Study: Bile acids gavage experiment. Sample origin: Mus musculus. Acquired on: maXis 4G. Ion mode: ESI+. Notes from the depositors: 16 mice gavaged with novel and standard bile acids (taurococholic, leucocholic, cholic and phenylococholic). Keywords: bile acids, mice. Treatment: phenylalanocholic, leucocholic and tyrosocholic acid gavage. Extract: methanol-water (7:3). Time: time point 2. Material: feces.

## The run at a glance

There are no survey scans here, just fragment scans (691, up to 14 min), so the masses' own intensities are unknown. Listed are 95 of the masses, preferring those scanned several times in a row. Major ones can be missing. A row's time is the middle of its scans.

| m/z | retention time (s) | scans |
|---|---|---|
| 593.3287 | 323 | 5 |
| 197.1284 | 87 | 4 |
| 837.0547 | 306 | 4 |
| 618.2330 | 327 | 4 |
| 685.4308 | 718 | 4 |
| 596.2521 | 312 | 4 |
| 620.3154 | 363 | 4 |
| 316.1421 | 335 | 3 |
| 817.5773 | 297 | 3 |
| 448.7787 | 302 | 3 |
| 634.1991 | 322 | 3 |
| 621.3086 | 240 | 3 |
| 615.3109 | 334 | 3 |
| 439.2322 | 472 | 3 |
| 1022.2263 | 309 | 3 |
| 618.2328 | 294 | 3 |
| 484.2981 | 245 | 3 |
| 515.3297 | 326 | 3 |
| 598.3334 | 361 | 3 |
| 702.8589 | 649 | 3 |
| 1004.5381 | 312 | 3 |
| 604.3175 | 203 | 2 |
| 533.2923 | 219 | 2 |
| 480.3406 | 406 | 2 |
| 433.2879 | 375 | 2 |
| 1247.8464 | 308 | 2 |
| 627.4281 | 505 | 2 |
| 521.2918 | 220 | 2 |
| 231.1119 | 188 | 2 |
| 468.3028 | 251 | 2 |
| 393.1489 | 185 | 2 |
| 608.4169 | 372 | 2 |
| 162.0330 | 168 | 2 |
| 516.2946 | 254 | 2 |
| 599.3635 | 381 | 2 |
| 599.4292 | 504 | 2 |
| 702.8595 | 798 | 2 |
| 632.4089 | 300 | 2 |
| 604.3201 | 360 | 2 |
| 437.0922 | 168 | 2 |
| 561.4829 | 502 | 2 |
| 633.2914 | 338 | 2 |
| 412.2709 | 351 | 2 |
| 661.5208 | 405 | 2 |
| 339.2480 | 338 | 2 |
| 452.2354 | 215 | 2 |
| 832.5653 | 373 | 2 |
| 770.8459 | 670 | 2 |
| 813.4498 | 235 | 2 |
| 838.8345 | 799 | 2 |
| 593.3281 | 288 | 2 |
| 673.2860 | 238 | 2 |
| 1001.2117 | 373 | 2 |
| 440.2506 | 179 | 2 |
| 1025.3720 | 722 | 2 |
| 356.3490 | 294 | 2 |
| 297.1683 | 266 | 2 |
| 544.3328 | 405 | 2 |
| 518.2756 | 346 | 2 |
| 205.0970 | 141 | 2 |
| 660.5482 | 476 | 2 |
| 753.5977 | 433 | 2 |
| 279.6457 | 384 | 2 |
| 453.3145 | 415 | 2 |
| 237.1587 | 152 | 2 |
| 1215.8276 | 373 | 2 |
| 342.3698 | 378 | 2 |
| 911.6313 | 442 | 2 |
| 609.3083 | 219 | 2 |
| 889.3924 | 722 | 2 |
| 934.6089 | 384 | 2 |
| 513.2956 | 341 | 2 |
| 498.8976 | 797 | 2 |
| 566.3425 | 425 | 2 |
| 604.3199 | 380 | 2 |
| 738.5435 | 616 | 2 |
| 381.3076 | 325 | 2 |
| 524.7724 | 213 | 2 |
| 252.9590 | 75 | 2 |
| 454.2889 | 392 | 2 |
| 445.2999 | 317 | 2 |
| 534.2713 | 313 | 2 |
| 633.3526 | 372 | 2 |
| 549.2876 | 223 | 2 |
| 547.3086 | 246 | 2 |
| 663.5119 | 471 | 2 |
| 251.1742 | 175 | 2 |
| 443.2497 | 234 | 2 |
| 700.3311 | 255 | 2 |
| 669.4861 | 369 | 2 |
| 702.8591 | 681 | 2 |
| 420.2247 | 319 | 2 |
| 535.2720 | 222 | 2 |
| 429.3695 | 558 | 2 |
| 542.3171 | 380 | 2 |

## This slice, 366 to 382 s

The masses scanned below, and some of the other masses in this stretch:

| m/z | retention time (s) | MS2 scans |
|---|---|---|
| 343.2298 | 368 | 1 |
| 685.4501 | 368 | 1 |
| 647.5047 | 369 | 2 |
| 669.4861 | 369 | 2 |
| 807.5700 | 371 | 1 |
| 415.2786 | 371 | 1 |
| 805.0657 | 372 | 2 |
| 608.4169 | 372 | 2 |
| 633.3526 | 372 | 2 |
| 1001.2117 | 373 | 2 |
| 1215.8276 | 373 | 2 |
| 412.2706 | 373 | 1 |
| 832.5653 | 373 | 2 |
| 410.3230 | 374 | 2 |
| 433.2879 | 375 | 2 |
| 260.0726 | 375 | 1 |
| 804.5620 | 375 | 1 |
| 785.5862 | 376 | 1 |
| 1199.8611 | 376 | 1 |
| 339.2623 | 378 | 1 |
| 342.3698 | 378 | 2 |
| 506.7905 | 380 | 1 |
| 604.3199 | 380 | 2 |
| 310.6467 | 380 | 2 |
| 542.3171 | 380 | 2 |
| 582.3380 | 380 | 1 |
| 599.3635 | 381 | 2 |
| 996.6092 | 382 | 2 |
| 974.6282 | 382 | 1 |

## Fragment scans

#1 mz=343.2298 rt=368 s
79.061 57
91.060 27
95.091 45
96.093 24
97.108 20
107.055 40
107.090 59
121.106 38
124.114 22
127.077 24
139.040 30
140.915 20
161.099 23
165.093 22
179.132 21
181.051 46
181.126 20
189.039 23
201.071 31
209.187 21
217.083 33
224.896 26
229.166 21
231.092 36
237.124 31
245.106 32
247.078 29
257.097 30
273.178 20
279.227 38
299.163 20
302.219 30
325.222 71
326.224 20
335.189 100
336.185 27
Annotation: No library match. Formula: undetermined. Neutral losses: H2O to 325.222. Fragments with one fitting formula: 139.040 C7H7O3+.

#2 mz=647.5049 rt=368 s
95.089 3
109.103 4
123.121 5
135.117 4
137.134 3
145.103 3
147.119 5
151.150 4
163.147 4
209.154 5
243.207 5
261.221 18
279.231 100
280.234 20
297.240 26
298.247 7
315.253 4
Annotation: Best ion formula, uncertain: C36H71O9+.
Annotated peaks:
209.154 C13H21O2+
261.221 C18H29O+
279.231 C18H31O2+

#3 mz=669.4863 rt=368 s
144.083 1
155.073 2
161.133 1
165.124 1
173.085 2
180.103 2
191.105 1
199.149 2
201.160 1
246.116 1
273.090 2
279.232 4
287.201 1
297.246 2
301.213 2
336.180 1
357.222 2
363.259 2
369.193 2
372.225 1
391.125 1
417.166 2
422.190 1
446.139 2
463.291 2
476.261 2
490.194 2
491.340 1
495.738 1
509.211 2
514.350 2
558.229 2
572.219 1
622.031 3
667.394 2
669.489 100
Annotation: Best ion formula, uncertain: C36H70NaO9+. This ion alone may not settle the call.

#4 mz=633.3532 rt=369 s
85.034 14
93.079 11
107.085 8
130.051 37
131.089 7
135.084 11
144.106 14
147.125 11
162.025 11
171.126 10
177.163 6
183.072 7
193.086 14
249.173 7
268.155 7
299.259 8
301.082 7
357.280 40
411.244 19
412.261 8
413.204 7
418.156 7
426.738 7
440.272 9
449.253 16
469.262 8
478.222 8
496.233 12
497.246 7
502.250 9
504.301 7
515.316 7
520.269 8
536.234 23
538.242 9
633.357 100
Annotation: Best ion formula, uncertain: C33H54NaO10+. This scan alone may not settle the call.

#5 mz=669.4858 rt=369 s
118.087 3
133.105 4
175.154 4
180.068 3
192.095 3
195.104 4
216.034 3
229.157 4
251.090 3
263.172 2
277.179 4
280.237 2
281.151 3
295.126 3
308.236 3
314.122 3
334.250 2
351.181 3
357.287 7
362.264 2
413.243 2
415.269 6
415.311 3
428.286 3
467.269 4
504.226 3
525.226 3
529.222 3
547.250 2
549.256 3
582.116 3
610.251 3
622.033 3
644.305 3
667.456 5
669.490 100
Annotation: Best ion formula, uncertain: C36H70NaO9+. This ion alone may not settle the call.

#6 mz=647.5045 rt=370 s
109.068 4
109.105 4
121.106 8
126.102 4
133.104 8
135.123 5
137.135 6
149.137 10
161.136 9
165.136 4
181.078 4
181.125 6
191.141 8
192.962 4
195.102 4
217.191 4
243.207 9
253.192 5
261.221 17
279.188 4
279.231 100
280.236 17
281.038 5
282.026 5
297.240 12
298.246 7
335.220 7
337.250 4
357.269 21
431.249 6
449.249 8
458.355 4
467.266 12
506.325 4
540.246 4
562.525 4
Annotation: Best ion formula, uncertain: C36H71O9+.
Structure candidates for C36H70O9 [M+H]+, most likely first:
O=C(O)CCCCCCCC(O)C(O)CCCCCCCCOC(=O)CCCCCCCC(O)C(O)CCCCCCCCO: 22%
something else: 78%
Annotated peaks:
195.102 C11H15O3+
261.221 C18H29O+
279.231 C18H31O2+
335.220 C20H31O4+

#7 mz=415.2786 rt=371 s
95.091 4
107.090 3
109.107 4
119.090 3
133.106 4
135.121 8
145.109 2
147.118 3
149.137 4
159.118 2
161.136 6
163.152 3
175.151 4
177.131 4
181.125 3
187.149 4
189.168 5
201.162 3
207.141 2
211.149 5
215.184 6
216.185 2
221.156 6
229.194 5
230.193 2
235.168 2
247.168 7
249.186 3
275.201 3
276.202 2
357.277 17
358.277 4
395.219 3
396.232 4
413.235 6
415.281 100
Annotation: [M+Na]+ of C24H40O4; probably ChenoDeoxyCholic acid, CC(CCC(=O)O)C1CCC2C3C(O)CC4CC(O)CCC4(C)C3CCC12C or a near isomer.

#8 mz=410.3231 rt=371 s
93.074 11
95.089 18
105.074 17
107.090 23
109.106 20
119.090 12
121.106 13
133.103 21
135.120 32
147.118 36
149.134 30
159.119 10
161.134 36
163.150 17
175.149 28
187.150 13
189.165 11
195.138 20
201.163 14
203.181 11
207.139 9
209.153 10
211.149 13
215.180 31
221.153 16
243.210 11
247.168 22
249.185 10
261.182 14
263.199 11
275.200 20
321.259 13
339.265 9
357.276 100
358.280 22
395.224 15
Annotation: Appears at about the same time as scan 7, and together they fit one molecule, C24H40O4, as [M+Na]+ there and [M+NH4]+ here. The ion is then C24H44NO4+.

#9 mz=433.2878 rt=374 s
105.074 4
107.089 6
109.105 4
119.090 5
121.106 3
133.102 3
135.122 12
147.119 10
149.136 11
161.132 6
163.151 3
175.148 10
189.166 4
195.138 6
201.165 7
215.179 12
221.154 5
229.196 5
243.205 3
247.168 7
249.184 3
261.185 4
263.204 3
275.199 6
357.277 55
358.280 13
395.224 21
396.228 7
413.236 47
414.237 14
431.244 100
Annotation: Ion formula C24H42NaO5+; adduct and structure open. This ion alone may not settle the call. Some main peaks are unassigned, so the spectrum may be mixed.

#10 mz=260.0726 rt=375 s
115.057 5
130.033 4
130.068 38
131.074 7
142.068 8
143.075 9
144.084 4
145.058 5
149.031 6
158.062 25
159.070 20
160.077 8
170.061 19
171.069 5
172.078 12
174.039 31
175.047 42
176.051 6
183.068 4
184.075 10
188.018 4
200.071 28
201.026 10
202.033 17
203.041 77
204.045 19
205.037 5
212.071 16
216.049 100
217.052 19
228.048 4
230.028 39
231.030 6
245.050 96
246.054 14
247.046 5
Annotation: C14H14NO2S+; most likely C14H13NO2S as [M+H]+. No structure assigned.
Annotated peaks:
130.033 C5H8NOS+
160.077 C10H10NO+ loss of C4H4OS
170.061 C11H8NO+ loss of C3H6OS
184.075 C12H10NO+ loss of C2H4OS
200.071 C12H10NO2+ loss of C2H4S
201.026 C11H7NOS+•
202.033 C11H8NOS+ loss of C3H6O
203.041 C11H9NOS+•
212.071 C13H10NO2+ loss of CH4S
216.049 C12H10NOS+ loss of C2H4O
230.028 C12H8NO2S+ loss of C2H6
245.050 C13H11NO2S+•

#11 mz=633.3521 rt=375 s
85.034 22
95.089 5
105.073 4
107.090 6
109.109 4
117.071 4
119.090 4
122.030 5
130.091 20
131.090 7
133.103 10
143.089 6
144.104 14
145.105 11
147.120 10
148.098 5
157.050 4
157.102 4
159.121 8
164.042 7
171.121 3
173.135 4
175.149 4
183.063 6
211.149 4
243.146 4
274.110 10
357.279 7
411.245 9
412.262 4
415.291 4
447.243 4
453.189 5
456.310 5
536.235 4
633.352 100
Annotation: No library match. Formula: undetermined. Fragments with one fitting formula: 157.102 C12H13+, 117.071 C9H9+.

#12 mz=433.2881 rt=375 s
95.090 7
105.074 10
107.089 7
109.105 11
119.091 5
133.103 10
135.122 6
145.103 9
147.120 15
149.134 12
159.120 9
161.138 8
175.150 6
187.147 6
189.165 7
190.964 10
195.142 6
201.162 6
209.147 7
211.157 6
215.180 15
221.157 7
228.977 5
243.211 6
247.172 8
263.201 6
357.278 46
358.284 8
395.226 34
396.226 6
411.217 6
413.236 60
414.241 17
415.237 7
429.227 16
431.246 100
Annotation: Best ion formula, uncertain: C24H42NaO5+. This ion alone may not settle the call. Some main peaks are unassigned, so the spectrum may be mixed.

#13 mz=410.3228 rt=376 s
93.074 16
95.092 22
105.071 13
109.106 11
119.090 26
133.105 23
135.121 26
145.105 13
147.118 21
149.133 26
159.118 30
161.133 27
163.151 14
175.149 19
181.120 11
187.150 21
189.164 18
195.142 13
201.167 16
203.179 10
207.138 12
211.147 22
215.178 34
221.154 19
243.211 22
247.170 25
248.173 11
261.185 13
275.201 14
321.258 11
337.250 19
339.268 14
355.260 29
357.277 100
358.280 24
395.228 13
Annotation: Elutes with scan 7, and together they fit one molecule, C24H40O4, as [M+Na]+ there and [M+NH4]+ here. The ion is then C24H44NO4+.

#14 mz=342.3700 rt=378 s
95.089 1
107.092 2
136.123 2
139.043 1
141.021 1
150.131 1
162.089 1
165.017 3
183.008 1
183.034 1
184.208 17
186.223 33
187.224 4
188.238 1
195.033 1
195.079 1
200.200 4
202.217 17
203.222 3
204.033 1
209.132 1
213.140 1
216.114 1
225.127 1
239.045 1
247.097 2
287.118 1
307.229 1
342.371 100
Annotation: Best ion formula, uncertain: C22H48NO+. This scan alone may not settle the call.

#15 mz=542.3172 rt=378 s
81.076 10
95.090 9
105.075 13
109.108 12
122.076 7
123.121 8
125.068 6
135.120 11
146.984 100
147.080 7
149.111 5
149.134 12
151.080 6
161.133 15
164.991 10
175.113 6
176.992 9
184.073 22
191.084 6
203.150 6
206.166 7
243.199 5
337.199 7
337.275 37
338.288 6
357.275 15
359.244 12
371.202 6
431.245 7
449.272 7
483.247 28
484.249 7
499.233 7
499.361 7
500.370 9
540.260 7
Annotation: Tentatively the lipid LPC 18:2 (C26H50NO7P, [M+Na]+).
Annotated peaks:
146.984 C4H4O4P+
147.080 C10H11O+
149.134 C11H17+
161.133 C12H17+
175.113 C12H15O+
176.992 C3H7NaO5P+
337.275 C21H37O3+
357.275 C22H38NaO2+
483.247 C23H41NaO7P+ loss of C3H9N

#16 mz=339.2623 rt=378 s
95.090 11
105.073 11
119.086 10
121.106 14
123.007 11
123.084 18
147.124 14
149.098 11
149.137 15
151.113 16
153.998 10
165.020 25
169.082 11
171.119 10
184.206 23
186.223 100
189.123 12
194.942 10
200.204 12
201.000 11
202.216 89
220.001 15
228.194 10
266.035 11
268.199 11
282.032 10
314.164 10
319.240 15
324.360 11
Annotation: Best ion formula, uncertain: C19H35N2O3+. Some main peaks are unassigned, so the spectrum may be mixed.

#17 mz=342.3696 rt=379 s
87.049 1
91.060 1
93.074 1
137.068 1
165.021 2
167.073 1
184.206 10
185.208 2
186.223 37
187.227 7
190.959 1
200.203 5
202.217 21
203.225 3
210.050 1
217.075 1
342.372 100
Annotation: Best ion formula, uncertain: C22H48NO+. This scan alone may not settle the call.
Annotated peaks:
184.206 C12H26N+
186.223 C12H28N+
202.217 C12H28NO+
342.372 C22H48NO+ precursor

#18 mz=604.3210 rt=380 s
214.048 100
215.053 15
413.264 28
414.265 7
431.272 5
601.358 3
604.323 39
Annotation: Best ion formula, uncertain: C34H47NNaO7+.
Structure candidates for C34H47NO7 [M+Na]+, most likely first:
CC(CCC(=O)O)C1CCC2C3C(O)CC4CC(OC(=O)CC5C(=O)Nc6ccccc65)CCC4(C)C3CC(O)C12C (in silico): 23%
something else: 77%
Annotated peaks:
214.048 C10H9NNaO3+
413.264 C24H38NaO4+
604.323 C34H47NNaO7+ precursor

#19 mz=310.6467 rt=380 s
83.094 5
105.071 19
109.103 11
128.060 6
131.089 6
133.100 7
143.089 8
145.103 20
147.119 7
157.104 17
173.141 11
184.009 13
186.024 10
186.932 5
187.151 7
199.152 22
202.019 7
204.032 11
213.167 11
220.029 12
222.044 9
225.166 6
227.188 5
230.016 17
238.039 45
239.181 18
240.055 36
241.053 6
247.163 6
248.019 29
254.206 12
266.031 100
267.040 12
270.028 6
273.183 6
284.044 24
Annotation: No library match. Formula: undetermined. Fragments with one fitting formula: 105.071 C8H9+.

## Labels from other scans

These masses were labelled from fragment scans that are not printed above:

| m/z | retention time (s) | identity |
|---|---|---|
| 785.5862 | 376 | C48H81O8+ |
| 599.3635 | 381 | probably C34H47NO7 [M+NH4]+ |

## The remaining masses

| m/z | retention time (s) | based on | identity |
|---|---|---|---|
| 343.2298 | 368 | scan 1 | unlabelled |
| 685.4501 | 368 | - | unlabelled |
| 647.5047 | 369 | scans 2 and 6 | tentatively C36H71O9+ |
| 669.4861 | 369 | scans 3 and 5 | tentatively C36H70NaO9+ |
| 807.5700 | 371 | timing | probably [2M+Na]+ of the molecule that gives 415.2786 (likely ChenoDeoxyCholic acid or an isomer) |
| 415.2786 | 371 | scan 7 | likely ChenoDeoxyCholic acid or an isomer, C24H40O4 [M+Na]+ |
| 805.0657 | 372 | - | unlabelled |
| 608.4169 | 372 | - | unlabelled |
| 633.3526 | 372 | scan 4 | tentatively C33H54NaO10+ |
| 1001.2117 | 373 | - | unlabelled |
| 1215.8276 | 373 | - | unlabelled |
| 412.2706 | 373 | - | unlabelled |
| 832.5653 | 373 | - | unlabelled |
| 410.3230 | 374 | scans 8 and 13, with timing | probably [M+NH4]+ of the molecule that gives 415.2786 (likely ChenoDeoxyCholic acid or an isomer) |
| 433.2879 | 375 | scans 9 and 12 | probably C24H42NaO5+ (the spectrum may be mixed) |
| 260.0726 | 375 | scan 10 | probably C14H13NO2S [M+H]+ |
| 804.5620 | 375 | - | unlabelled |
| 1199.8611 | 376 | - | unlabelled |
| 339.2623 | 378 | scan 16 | tentatively C19H35N2O3+ (the spectrum may be mixed) |
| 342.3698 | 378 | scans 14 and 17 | tentatively C22H48NO+ |
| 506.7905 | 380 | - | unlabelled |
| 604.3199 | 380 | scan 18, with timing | probably [M+Na]+ of the molecule that gives 599.3635 (C34H47NO7) |
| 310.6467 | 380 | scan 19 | unlabelled |
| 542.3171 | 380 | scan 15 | tentatively LPC 18:2, C26H50NO7P [M+Na]+ |
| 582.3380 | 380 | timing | probably [M+H]+ of the molecule that gives 599.3635 (C34H47NO7) |
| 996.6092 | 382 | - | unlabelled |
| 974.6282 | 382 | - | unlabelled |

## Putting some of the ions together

- At 371 s, 3 masses probably come from one molecule, likely ChenoDeoxyCholic acid or an isomer (C24H40O4): 415.2786 [M+Na]+, 410.3230 [M+NH4]+ and 807.5700 [2M+Na]+.
- At 381 s, 3 masses probably come from one molecule, C34H47NO7: 599.3635 [M+NH4]+, 582.3380 [M+H]+ and 604.3199 [M+Na]+.